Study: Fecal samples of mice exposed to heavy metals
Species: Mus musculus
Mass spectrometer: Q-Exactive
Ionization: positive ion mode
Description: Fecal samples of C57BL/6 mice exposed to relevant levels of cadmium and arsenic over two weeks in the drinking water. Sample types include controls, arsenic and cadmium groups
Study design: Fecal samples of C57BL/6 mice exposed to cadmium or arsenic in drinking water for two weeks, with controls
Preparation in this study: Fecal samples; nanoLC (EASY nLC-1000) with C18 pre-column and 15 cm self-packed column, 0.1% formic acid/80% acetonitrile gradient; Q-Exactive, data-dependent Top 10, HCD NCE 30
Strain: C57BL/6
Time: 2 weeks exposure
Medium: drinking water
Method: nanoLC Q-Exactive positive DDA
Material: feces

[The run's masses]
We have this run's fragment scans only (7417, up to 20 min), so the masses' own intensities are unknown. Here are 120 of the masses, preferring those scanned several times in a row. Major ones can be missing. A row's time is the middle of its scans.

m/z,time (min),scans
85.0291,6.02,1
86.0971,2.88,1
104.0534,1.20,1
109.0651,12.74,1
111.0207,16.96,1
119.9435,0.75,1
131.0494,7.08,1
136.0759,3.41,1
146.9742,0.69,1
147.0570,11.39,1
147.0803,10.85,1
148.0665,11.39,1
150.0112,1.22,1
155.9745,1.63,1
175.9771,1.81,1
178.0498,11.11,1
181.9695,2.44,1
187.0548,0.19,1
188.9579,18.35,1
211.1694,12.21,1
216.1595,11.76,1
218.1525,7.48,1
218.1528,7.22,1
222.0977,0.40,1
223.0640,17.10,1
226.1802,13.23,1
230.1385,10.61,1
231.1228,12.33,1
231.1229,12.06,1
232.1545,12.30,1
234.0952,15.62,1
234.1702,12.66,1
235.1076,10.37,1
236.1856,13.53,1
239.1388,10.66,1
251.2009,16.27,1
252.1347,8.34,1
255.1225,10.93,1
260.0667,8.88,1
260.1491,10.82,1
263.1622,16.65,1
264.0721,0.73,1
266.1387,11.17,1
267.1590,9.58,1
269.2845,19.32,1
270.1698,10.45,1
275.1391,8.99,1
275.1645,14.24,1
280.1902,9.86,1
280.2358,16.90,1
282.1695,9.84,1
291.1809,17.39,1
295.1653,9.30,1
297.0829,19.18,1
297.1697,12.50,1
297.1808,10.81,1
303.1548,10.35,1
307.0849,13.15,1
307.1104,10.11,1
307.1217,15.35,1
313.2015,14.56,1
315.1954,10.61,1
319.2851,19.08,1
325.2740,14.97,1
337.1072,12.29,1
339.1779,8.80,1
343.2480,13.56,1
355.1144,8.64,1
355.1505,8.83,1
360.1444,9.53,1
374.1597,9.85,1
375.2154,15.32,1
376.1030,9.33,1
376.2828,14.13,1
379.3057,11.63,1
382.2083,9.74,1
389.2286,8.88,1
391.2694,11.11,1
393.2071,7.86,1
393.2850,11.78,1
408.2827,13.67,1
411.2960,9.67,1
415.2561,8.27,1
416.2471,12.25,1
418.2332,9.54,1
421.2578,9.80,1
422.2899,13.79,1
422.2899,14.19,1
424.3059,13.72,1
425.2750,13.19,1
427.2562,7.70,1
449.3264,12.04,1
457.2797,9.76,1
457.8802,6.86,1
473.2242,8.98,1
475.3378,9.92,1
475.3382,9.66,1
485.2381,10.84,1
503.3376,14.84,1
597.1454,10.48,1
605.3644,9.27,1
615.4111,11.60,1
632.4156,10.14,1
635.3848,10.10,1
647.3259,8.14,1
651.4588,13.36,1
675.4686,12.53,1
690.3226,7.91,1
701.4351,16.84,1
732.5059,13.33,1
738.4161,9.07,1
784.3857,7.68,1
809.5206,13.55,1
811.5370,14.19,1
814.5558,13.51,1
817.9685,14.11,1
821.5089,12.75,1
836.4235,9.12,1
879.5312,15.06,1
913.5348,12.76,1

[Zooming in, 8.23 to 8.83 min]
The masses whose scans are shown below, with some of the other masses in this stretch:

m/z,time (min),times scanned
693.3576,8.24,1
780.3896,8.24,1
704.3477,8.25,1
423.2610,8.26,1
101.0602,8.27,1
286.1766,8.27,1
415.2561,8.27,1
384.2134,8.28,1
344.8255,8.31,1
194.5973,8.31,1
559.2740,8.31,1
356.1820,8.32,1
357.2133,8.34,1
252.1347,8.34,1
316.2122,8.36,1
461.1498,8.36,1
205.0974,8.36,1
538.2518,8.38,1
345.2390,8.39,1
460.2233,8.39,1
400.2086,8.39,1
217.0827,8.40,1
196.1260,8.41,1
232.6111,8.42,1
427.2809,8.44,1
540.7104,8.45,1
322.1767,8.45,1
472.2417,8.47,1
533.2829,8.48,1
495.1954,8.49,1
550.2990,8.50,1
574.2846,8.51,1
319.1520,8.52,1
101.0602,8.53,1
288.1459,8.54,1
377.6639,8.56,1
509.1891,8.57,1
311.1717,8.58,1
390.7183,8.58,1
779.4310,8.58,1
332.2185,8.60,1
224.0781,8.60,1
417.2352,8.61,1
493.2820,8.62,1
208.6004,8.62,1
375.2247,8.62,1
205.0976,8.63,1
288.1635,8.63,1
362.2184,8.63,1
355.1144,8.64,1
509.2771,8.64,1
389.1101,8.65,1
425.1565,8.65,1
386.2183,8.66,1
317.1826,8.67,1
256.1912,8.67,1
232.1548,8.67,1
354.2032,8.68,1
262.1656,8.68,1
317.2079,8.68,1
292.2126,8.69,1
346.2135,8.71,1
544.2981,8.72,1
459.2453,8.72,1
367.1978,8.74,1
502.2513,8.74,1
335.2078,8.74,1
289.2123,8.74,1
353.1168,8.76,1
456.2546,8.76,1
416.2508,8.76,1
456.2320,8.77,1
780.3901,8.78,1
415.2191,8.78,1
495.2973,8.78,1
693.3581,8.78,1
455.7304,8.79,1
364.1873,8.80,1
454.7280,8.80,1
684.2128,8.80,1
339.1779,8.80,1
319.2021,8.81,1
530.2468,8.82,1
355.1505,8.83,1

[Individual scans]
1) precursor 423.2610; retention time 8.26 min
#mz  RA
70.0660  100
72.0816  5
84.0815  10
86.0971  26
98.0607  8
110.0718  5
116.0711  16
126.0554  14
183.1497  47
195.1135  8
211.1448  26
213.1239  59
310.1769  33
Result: C21H35N4O5+; most likely C21H34N4O5 as [M+H]+. No structure assigned. Likely class: Polypeptides.
Ranked candidates for C21H34N4O5 [M+H]+: 12% CC(C)CC(N)C(=O)N1CCCC1C(=O)N1CCCC1C(=O)N1CCCC1C(=O)O (in silico); 9% CCC(C)C(N)C(=O)N1CCCC1C(=O)N1CCCC1C(=O)N1CCCC1C(=O)O (in silico); 79% other
Assigned peaks: 310.1769 C15H24N3O4+ (loss of C6H11NO); 213.1239 C10H17N2O3+; 211.1448 C11H19N2O2+; 195.1135 C10H15N2O2+; 183.1497 C10H19N2O+; 126.0554 C6H8NO2+; 116.0711 C5H10NO2+; 110.0718 C5H8N3+; 98.0607 C5H8NO+; 86.0971 C5H12N+; 84.0815 C5H10N+; 72.0816 C4H10N+; 70.0660 C4H8N+

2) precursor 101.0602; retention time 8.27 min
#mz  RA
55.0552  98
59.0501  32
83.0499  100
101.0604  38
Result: C5H9O2+; most likely C5H8O2 as [M+H]+. No structure assigned. Likely class: Lactones.
Ranked candidates for C5H8O2 [M+H]+: 24% 5-valerolactone, O=C1CCCCO1; 9% pent-2-enoic acid, CCC=CC(=O)O; 5% 4-ethyloxetan-2-one, CCC1CC(=O)O1; 62% other
Assigned peaks: 101.0604 C5H9O2+ (precursor); 83.0499 C5H7O+ (loss of H2O); 59.0501 C3H7O+ (loss of C2H2O); 55.0552 C4H7+ (loss of CH2O2)

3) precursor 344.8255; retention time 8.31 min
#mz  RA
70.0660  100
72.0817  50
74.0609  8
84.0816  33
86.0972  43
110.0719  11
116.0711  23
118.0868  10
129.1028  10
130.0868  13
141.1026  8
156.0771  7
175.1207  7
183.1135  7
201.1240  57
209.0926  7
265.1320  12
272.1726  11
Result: Low-mass fragments fit 118.0868 C5H12NO2+, 116.0711 C5H10NO2+, 86.0972 C5H12N+, 84.0816 C5H10N+, 74.0609 C3H8NO+, 72.0817 C4H10N+, 70.0660 C4H8N+.

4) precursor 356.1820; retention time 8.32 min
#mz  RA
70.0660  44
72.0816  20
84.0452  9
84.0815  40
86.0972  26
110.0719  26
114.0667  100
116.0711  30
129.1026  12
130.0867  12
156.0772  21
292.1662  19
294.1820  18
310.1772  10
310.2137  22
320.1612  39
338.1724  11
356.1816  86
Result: The ion is C16H26N3O6+.
Assigned peaks: 356.1816 C16H26N3O6+ (precursor); 338.1724 C16H24N3O5+ (loss of H2O); 320.1612 C16H22N3O4+ (loss of 2 H2O); 310.1772 C15H24N3O4+ (loss of CH2O2); 294.1820 C15H24N3O3+ (loss of CH2O3); 292.1662 C15H22N3O3+ (loss of CH2O2 + H2O); 156.0772 C6H10N3O2+; 130.0867 C6H12NO2+; 129.1026 C6H13N2O+; 114.0667 C4H8N3O+; 110.0719 C5H8N3+; 86.0972 C5H12N+; 84.0815 C5H10N+; 84.0452 C4H6NO+; 72.0816 C4H10N+; 70.0660 C4H8N+

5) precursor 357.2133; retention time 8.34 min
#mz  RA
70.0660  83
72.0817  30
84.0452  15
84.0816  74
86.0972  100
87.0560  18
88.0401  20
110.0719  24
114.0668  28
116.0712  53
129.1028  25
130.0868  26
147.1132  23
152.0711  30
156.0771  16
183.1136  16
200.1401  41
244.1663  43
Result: C16H29N4O5+; most likely C16H28N4O5 as [M+H]+. No structure assigned. This scan alone may not settle the call.
Assigned peaks: 244.1663 C11H22N3O3+ (loss of C5H7NO2); 200.1401 C9H18N3O2+ (loss of C7H11NO3); 183.1136 C9H15N2O2+ (loss of C7H14N2O3); 156.0771 C6H10N3O2+; 152.0711 C8H10NO2+; 147.1132 C6H15N2O2+; 130.0868 C6H12NO2+; 129.1028 C6H13N2O+; 116.0712 C5H10NO2+; 114.0668 C4H8N3O+; 110.0719 C5H8N3+; 88.0401 C3H6NO2+; 87.0560 C3H7N2O+; 86.0972 C5H12N+; 84.0816 C5H10N+; 84.0452 C4H6NO+; 72.0817 C4H10N+; 70.0660 C4H8N+

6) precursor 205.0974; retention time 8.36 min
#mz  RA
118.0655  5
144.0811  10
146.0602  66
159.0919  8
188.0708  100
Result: [M+H]+ of Tryptophan (C11H12N2O2); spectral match. NC(Cc1c[nH]c2ccccc12)C(=O)O Alternative with the same formula: O=C(O)CNCc1c[nH]c2ccccc12. Belongs to Organoheterocyclic compounds / Indoles and derivatives.
Assigned peaks: 188.0708 C11H10NO2+ (loss of NH3); 159.0919 C10H11N2+ (loss of CH2O2); 146.0602 C9H8NO+ (loss of C2H5NO); 144.0811 C10H10N+ (loss of CH3NO2); 118.0655 C8H8N+ (loss of C3H5NO2)

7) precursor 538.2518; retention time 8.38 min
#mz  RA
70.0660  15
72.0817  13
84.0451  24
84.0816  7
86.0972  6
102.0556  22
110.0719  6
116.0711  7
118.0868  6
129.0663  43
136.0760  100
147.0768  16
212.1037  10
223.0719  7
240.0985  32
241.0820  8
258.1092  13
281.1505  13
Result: Tentative composition C24H36N5O9+.
Assigned peaks: 281.1505 C14H21N2O4+; 258.1092 C10H16N3O5+; 241.0820 C10H13N2O5+; 240.0985 C10H14N3O4+; 223.0719 C10H11N2O4+; 212.1037 C9H14N3O3+; 147.0768 C5H11N2O3+; 136.0760 C8H10NO+; 129.0663 C5H9N2O2+; 118.0868 C5H12NO2+; 116.0711 C5H10NO2+; 110.0719 C5H8N3+; 102.0556 C4H8NO2+; 86.0972 C5H12N+; 84.0816 C5H10N+; 84.0451 C4H6NO+; 72.0817 C4H10N+; 70.0660 C4H8N+

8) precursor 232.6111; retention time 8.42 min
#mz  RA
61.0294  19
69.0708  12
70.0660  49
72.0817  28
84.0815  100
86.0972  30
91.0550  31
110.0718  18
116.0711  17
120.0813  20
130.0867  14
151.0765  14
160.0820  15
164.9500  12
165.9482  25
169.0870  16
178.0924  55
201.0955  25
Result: Unknown.

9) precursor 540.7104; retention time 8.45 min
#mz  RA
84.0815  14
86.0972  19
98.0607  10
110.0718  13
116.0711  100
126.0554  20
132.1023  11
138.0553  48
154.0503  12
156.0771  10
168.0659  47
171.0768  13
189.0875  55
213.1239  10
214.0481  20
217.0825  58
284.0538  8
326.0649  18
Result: Low-mass fragments fit 171.0768 C7H11N2O3+, 156.0771 C6H10N3O2+, 116.0711 C5H10NO2+, 86.0972 C5H12N+, 84.0815 C5H10N+.

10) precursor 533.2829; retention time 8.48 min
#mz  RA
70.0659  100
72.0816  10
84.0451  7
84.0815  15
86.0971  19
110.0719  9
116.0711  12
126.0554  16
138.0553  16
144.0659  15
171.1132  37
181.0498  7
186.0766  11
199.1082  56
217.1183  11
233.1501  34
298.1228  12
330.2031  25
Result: Tentative composition C23H41N4O10+.
Ranked candidates for C23H40N4O10 [M+H]+: 5% CCC(C)C(NC(=O)C(NC(=O)C1CCCN1)C(C)OC1OC(CO)C(O)C(O)C1NC(C)=O)C(=O)O (in silico); 4% CC(=O)NC1C(OC(C)C(NC(=O)C2CCCN2)C(=O)NC(CC(C)C)C(=O)O)OC(CO)C(O)C1O (in silico); 4% CC(=O)NC1C(OC(C)C(NC(=O)C2CCCN2C(=O)C(N)CC(C)C)C(=O)O)OC(CO)C(O)C1O (in silico); 87% other
Assigned peaks: 330.2031 C15H28N3O5+; 233.1501 C10H21N2O4+; 217.1183 C9H17N2O4+; 199.1082 C9H15N2O3+; 186.0766 C8H12NO4+; 181.0498 C9H9O4+; 171.1132 C8H15N2O2+; 144.0659 C6H10NO3+; 138.0553 C7H8NO2+; 126.0554 C6H8NO2+; 116.0711 C5H10NO2+; 110.0719 C5H8N3+; 86.0971 C5H12N+; 84.0815 C5H10N+; 84.0451 C4H6NO+; 72.0816 C4H10N+; 70.0659 C4H8N+

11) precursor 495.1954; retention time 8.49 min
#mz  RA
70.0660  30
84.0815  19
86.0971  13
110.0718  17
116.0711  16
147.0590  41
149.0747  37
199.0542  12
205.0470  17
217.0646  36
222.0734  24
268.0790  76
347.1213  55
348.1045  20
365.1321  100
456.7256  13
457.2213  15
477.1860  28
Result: C19H35N4O7S2+; most likely C19H34N4O7S2 as [M+H]+. No structure assigned.
Ranked candidates for C19H34N4O7S2 [M+H]+: 13% CC(C)(CO)C(O)C(=O)NCCC(=O)NCCSSCC(N)C(=O)N1CCCC1C(=O)O (in silico); 87% other
Assigned peaks: 477.1860 C19H33N4O6S2+ (loss of H2O); 365.1321 C13H25N4O4S2+ (loss of C6H10O3); 149.0747 C5H13N2OS+; 147.0590 C5H11N2OS+; 116.0711 C5H10NO2+; 110.0718 C5H8N3+; 86.0971 C5H12N+; 84.0815 C5H10N+; 70.0660 C4H8N+

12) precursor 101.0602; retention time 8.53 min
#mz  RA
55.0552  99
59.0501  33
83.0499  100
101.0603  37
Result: C5H9O2+; most likely C5H8O2 as [M+H]+. No structure assigned. Likely class: Lactones.
Ranked candidates for C5H8O2 [M+H]+: 48% 5-valerolactone, O=C1CCCCO1; 9% pent-2-enoic acid, CCC=CC(=O)O; 5% 4-ethyloxetan-2-one, CCC1CC(=O)O1; 38% other
Assigned peaks: 101.0603 C5H9O2+ (precursor); 83.0499 C5H7O+ (loss of H2O); 59.0501 C3H7O+ (loss of C2H2O); 55.0552 C4H7+ (loss of CH2O2)

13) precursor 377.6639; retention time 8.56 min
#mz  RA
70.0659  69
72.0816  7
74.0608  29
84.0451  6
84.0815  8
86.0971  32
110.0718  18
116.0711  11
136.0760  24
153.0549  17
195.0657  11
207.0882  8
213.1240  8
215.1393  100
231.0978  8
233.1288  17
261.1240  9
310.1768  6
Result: Low-mass fragments fit 116.0711 C5H10NO2+, 86.0971 C5H12N+, 84.0815 C5H10N+, 84.0451 C4H6NO+, 74.0608 C3H8NO+, 72.0816 C4H10N+, 70.0659 C4H8N+.

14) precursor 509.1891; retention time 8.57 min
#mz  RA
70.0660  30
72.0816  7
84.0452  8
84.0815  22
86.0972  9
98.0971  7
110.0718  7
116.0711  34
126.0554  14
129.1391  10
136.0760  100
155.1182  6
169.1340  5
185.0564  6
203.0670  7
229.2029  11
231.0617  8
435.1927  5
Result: C22H29N4O10+; most likely C22H28N4O10 as [M+H]+. No structure assigned.
Ranked candidates for C22H28N4O10 [M+H]+: 22% NC(CC(=O)O)C(=O)NC(CC(=O)O)C(=O)NC(Cc1ccc(O)cc1)C(=O)N1CCCC1C(=O)O (in silico); 78% other
Assigned peaks: 231.0617 C8H11N2O6+; 203.0670 C7H11N2O5+; 185.0564 C7H9N2O4+; 169.1340 C9H17N2O+; 155.1182 C8H15N2O+; 136.0760 C8H10NO+; 129.1391 C7H17N2+; 126.0554 C6H8NO2+; 116.0711 C5H10NO2+; 110.0718 C5H8N3+; 98.0971 C6H12N+; 86.0972 C5H12N+; 84.0815 C5H10N+; 84.0452 C4H6NO+; 72.0816 C4H10N+; 70.0660 C4H8N+

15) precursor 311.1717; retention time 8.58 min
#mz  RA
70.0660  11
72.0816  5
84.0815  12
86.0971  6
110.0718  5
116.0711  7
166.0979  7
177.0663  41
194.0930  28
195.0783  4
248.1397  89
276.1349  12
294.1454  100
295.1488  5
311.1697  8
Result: The ion is C14H23N4O4+.
Assigned peaks: 311.1697 C14H23N4O4+ (precursor); 294.1454 C14H20N3O4+ (loss of NH3); 276.1349 C14H18N3O3+ (loss of H2O + NH3); 248.1397 C13H18N3O2+ (loss of CH5NO2); 195.0783 C9H11N2O3+ (loss of C5H12N2O); 194.0930 C9H12N3O2+ (loss of C5H11NO2); 177.0663 C9H9N2O2+ (loss of C5H14N2O2); 166.0979 C8H12N3O+ (loss of C6H11NO3); 116.0711 C5H10NO2+ (loss of C9H13N3O2); 110.0718 C5H8N3+; 86.0971 C5H12N+; 84.0815 C5H10N+; 72.0816 C4H10N+; 70.0660 C4H8N+

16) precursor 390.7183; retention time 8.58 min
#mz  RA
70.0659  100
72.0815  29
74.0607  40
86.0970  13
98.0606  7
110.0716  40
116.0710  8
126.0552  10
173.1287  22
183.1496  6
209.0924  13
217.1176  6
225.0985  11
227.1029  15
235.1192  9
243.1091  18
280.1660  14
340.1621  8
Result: Low-mass fragments fit 116.0710 C5H10NO2+, 86.0970 C5H12N+, 74.0607 C3H8NO+, 72.0815 C4H10N+, 70.0659 C4H8N+.

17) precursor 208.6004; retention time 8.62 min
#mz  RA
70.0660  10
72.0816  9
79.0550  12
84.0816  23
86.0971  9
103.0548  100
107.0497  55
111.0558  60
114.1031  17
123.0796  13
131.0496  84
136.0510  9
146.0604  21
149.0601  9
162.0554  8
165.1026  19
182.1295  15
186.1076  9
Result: No annotation.

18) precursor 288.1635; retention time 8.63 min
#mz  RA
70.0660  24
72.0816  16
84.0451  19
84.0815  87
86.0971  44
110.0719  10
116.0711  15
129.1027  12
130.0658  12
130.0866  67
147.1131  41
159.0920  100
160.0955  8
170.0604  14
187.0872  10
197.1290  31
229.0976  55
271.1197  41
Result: Low-mass fragments fit 147.1131 C6H15N2O2+, 116.0711 C5H10NO2+, 86.0971 C5H12N+, 84.0815 C5H10N+, 84.0451 C4H6NO+, 72.0816 C4H10N+, 70.0660 C4H8N+.

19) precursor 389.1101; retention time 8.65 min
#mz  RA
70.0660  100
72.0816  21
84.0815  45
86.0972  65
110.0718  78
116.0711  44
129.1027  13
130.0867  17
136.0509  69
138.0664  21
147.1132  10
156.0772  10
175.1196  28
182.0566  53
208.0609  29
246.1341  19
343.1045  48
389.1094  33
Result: Ranked ion formulas (unconfirmed): C17H17N4O7+, score 0.45. Precursor loses CH2O2 to 343.1045. Low-mass fragments fit 156.0772 C6H10N3O2+, 147.1132 C6H15N2O2+, 138.0664 C6H8N3O+, 116.0711 C5H10NO2+, 86.0972 C5H12N+, 84.0815 C5H10N+, 72.0816 C4H10N+, 70.0660 C4H8N+.

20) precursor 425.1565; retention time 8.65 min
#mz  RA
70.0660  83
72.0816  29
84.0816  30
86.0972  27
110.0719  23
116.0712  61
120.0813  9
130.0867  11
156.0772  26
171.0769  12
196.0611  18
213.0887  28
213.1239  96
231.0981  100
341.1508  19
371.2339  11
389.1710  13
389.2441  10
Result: Low-mass fragments fit 171.0769 C7H11N2O3+, 156.0772 C6H10N3O2+, 120.0813 C8H10N+, 116.0712 C5H10NO2+, 86.0972 C5H12N+, 84.0816 C5H10N+, 72.0816 C4H10N+, 70.0660 C4H8N+.

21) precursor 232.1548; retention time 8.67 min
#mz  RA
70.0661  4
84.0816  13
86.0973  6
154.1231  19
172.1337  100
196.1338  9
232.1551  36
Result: The ion is C11H22NO4+.
Assigned peaks: 232.1551 C11H22NO4+ (precursor); 196.1338 C11H18NO2+ (loss of 2 H2O); 172.1337 C9H18NO2+ (loss of C2H4O2); 154.1231 C9H16NO+ (loss of C2H6O3); 86.0973 C5H12N+ (loss of C6H10O4); 84.0816 C5H10N+ (loss of C6H12O4); 70.0661 C4H8N+ (loss of C7H14O4)

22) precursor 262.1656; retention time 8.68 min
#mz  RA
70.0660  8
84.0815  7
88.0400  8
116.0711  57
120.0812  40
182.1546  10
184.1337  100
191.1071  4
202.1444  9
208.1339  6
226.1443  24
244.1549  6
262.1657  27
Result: C12H24NO5+; most likely C12H23NO5 as [M+H]+. No structure assigned.
Assigned peaks: 262.1657 C12H24NO5+ (precursor); 244.1549 C12H22NO4+ (loss of H2O); 226.1443 C12H20NO3+ (loss of 2 H2O); 208.1339 C12H18NO2+ (loss of 3 H2O); 202.1444 C10H20NO3+ (loss of C2H4O2); 191.1071 C12H15O2+; 184.1337 C10H18NO2+ (loss of C2H6O3); 182.1546 C11H20NO+ (loss of CH4O4); 120.0812 C8H10N+; 116.0711 C5H10NO2+ (loss of C7H14O3); 88.0400 C3H6NO2+ (loss of C9H18O3); 84.0815 C5H10N+ (loss of C7H14O5); 70.0660 C4H8N+ (loss of C8H16O5)

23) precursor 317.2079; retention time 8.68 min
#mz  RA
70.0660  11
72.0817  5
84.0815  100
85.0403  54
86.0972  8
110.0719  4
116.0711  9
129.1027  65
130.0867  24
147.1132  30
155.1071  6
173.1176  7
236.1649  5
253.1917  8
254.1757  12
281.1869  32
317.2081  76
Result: C15H29N2O5+; most likely C15H28N2O5 as [M+H]+. No structure assigned. Likely class: Carboxylic acids and derivatives.
Ranked candidates for C15H28N2O5 [M+H]+: 13% 9-[[(1S)-5-amino-1-carboxypentyl]amino]-9-oxononanoic acid, NCCCCC(NC(=O)CCCCCCCC(=O)O)C(=O)O (in silico); 8% 9-[[(5S)-5-amino-5-carboxypentyl]amino]-9-oxononanoic acid, NC(CCCCNC(=O)CCCCCCCC(=O)O)C(=O)O; 79% other
Assigned peaks: 317.2081 C15H29N2O5+ (precursor); 281.1869 C15H25N2O3+ (loss of 2 H2O); 254.1757 C14H24NO3+ (loss of CH5NO2); 253.1917 C14H25N2O2+ (loss of CH2O2 + H2O); 236.1649 C14H22NO2+; 173.1176 C9H17O3+ (loss of C6H12N2O2); 155.1071 C9H15O2+ (loss of C6H14N2O3); 147.1132 C6H15N2O2+ (loss of C9H14O3); 130.0867 C6H12NO2+ (loss of C9H17NO3); 129.1027 C6H13N2O+ (loss of C9H16O4); 116.0711 C5H10NO2+; 86.0972 C5H12N+; 85.0403 C3H5N2O+; 84.0815 C5H10N+; 72.0817 C4H10N+; 70.0660 C4H8N+

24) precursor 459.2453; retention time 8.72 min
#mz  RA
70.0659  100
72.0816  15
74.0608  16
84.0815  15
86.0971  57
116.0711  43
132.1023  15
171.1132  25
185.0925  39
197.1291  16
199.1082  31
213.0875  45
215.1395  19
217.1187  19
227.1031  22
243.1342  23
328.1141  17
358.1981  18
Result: Tentative composition C20H35N4O8+. This ion alone may not settle the call.
Assigned peaks: 358.1981 C16H28N3O6+ (loss of C4H7NO2); 328.1141 C13H18N3O7+ (loss of C7H17NO); 243.1342 C11H19N2O4+; 227.1031 C10H15N2O4+; 217.1187 C9H17N2O4+; 215.1395 C10H19N2O3+; 213.0875 C9H13N2O4+; 199.1082 C9H15N2O3+; 197.1291 C10H17N2O2+; 185.0925 C8H13N2O3+; 171.1132 C8H15N2O2+; 132.1023 C6H14NO2+; 116.0711 C5H10NO2+; 86.0971 C5H12N+; 84.0815 C5H10N+; 74.0608 C3H8NO+; 72.0816 C4H10N+; 70.0659 C4H8N+

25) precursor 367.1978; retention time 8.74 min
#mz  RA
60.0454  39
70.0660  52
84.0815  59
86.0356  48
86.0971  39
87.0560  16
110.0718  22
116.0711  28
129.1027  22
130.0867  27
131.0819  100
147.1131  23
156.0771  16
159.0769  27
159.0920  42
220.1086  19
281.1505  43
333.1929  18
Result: Ranked ion formulas (unconfirmed): C17H27N4O5+, score 0.13. Low-mass fragments fit 159.0920 C10H11N2+, 159.0769 C6H11N2O3+, 156.0771 C6H10N3O2+, 147.1131 C6H15N2O2+, 131.0819 C5H11N2O2+, 116.0711 C5H10NO2+, 87.0560 C3H7N2O+, 86.0971 C5H12N+, 84.0815 C5H10N+, 70.0660 C4H8N+, 60.0454 C2H6NO+.

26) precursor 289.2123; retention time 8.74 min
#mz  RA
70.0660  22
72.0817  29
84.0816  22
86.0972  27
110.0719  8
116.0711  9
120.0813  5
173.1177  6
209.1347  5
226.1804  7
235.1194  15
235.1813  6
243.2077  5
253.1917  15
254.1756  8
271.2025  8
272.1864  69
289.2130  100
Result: The ion is C14H29N2O4+.
Assigned peaks: 289.2130 C14H29N2O4+ (precursor); 272.1864 C14H26NO4+ (loss of NH3); 271.2025 C14H27N2O3+ (loss of H2O); 254.1756 C14H24NO3+ (loss of H2O + NH3); 253.1917 C14H25N2O2+ (loss of 2 H2O); 243.2077 C13H27N2O2+ (loss of CH2O2); 235.1813 C14H23N2O+ (loss of 3 H2O); 226.1804 C13H24NO2+ (loss of CH5NO2); 173.1177 C9H17O3+ (loss of C5H12N2O); 120.0813 C8H10N+; 116.0711 C5H10NO2+ (loss of C9H19NO2); 86.0972 C5H12N+; 84.0816 C5H10N+; 72.0817 C4H10N+; 70.0660 C4H8N+

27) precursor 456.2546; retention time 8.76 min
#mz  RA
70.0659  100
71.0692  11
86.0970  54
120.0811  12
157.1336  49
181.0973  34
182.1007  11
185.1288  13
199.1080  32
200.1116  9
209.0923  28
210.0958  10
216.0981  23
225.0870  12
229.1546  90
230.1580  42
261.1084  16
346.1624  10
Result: Low-mass fragments fit 120.0811 C8H10N+, 86.0970 C5H12N+, 70.0659 C4H8N+.

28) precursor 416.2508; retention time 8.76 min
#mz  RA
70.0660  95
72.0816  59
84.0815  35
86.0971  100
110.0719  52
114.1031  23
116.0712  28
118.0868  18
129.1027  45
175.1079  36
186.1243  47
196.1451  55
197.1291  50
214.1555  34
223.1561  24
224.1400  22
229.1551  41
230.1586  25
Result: C18H34N5O6+; most likely C18H33N5O6 as [M+H]+. No structure assigned. Likely class: Polypeptides.
Assigned peaks: 229.1551 C11H21N2O3+ (loss of C7H13N3O3); 224.1400 C11H18N3O2+ (loss of C7H16N2O4); 214.1555 C10H20N3O2+; 197.1291 C10H17N2O2+; 196.1451 C10H18N3O+; 186.1243 C8H16N3O2+; 175.1079 C7H15N2O3+; 129.1027 C6H13N2O+; 118.0868 C5H12NO2+; 116.0712 C5H10NO2+; 114.1031 C5H12N3+; 110.0719 C5H8N3+; 86.0971 C5H12N+; 84.0815 C5H10N+; 72.0816 C4H10N+; 70.0660 C4H8N+

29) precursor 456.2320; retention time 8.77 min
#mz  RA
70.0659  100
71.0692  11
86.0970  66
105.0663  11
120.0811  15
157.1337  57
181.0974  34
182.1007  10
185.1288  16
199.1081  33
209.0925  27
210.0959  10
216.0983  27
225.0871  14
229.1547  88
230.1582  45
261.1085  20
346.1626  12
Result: Ranked ion formulas (unconfirmed): C25H34N3O3S+, score 0.33. Low-mass fragments fit 120.0811 C8H10N+, 105.0663 C3H9N2O2+, 86.0970 C5H12N+, 70.0659 C4H8N+.

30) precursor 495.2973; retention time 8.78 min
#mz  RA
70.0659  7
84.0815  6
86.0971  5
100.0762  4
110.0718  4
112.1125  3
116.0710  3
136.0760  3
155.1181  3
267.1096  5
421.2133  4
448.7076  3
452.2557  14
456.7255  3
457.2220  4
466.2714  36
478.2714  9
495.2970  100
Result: C28H39N4O4+; most likely C28H38N4O4 as [M+H]+. No structure assigned.
Ranked candidates for C28H38N4O4 [M+H]+: 11% O=C1CC2NCCCNCCCCN(CCCN1)C(=O)CCc1ccc(O)c(c1)Oc1ccc2cc1 (in silico); 4% O=C1CC(c2ccc(O)cc2)NCCCNCCCCN(C(=O)C=Cc2ccc(O)cc2)CCCN1; 3% O=C1CC2NCCCNCCCCN(CCCN1)C(=O)C(Cc1ccc(O)cc1)c1cc2ccc1O (in silico); 82% other
Assigned peaks: 495.2970 C28H39N4O4+ (precursor); 478.2714 C28H36N3O4+ (loss of NH3); 466.2714 C27H36N3O4+ (loss of CH3N); 452.2557 C26H34N3O4+ (loss of C2H5N); 421.2133 C25H29N2O4+ (loss of C3H10N2); 267.1096 C11H15N4O4+; 155.1181 C8H15N2O+; 136.0760 C8H10NO+; 116.0710 C5H10NO2+; 112.1125 C7H14N+; 110.0718 C5H8N3+; 100.0762 C5H10NO+; 86.0971 C5H12N+; 84.0815 C5H10N+; 70.0659 C4H8N+

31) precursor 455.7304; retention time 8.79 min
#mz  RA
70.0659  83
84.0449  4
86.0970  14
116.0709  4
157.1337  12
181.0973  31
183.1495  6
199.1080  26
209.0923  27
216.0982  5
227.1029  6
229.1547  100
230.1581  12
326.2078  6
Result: Low-mass fragments fit 86.0970 C5H12N+, 70.0659 C4H8N+.

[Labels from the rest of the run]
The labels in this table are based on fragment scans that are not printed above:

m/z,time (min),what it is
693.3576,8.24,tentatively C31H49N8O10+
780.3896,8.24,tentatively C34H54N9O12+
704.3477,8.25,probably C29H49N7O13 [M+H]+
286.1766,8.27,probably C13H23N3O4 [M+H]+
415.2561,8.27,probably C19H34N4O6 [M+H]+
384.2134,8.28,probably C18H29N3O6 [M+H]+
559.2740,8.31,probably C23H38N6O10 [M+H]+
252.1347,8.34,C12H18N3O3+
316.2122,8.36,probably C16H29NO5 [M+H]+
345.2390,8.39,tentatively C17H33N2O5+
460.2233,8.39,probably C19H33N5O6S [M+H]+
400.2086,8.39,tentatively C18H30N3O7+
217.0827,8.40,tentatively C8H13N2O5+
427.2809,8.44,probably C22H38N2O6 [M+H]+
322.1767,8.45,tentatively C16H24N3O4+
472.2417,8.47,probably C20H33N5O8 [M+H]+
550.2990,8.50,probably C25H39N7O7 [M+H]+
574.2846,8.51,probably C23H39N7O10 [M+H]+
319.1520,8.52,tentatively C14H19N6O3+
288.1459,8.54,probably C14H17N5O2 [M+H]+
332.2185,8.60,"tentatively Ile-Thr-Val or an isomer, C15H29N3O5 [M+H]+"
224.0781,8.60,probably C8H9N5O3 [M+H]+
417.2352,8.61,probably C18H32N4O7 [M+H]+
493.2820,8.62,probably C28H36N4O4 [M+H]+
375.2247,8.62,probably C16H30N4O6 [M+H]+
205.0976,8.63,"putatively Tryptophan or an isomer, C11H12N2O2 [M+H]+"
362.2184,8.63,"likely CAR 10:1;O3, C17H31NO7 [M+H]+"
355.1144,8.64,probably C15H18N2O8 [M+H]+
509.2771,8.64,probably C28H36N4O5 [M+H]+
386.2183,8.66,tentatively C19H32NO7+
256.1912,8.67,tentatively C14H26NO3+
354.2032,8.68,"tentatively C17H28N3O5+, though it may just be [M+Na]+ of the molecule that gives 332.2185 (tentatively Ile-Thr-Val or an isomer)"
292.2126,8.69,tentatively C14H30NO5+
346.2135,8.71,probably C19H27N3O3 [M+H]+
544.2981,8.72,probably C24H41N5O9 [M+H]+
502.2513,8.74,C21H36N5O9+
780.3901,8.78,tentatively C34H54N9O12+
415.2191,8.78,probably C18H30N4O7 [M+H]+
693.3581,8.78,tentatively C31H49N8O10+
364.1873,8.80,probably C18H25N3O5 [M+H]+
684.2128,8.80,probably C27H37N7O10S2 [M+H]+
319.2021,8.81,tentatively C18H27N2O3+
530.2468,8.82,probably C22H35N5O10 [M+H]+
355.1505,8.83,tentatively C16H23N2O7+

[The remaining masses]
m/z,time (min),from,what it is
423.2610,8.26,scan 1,probably C21H34N4O5 [M+H]+
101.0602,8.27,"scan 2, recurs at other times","probably C5H8O2 [M+H]+ (perhaps background, or a peak's tail)"
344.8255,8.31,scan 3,not assigned
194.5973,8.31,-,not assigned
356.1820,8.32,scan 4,C16H26N3O6+
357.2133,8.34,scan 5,probably C16H28N4O5 [M+H]+
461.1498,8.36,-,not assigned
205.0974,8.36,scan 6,"putatively Tryptophan or an isomer, C11H12N2O2 [M+H]+"
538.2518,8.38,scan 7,tentatively C24H36N5O9+
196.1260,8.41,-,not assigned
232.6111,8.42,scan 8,not assigned
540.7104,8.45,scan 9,not assigned
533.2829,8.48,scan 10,tentatively C23H41N4O10+
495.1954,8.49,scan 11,probably C19H34N4O7S2 [M+H]+
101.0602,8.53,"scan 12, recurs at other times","probably C5H8O2 [M+H]+ (perhaps background, or a peak's tail)"
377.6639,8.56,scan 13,not assigned
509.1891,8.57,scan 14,probably C22H28N4O10 [M+H]+
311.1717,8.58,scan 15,C14H23N4O4+
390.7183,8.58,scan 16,not assigned
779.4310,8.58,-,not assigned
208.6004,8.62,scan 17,not assigned
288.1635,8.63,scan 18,not assigned
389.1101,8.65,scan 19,not assigned
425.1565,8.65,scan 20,not assigned
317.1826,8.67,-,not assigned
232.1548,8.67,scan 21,C11H22NO4+
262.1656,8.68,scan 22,probably C12H23NO5 [M+H]+
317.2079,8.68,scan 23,probably C15H28N2O5 [M+H]+
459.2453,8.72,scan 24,tentatively C20H35N4O8+
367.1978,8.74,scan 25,not assigned
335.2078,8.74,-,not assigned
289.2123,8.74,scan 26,C14H29N2O4+
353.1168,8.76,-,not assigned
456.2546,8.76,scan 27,not assigned
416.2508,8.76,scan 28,probably C18H33N5O6 [M+H]+
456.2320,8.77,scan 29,not assigned
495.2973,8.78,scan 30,probably C28H38N4O4 [M+H]+
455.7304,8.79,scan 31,not assigned
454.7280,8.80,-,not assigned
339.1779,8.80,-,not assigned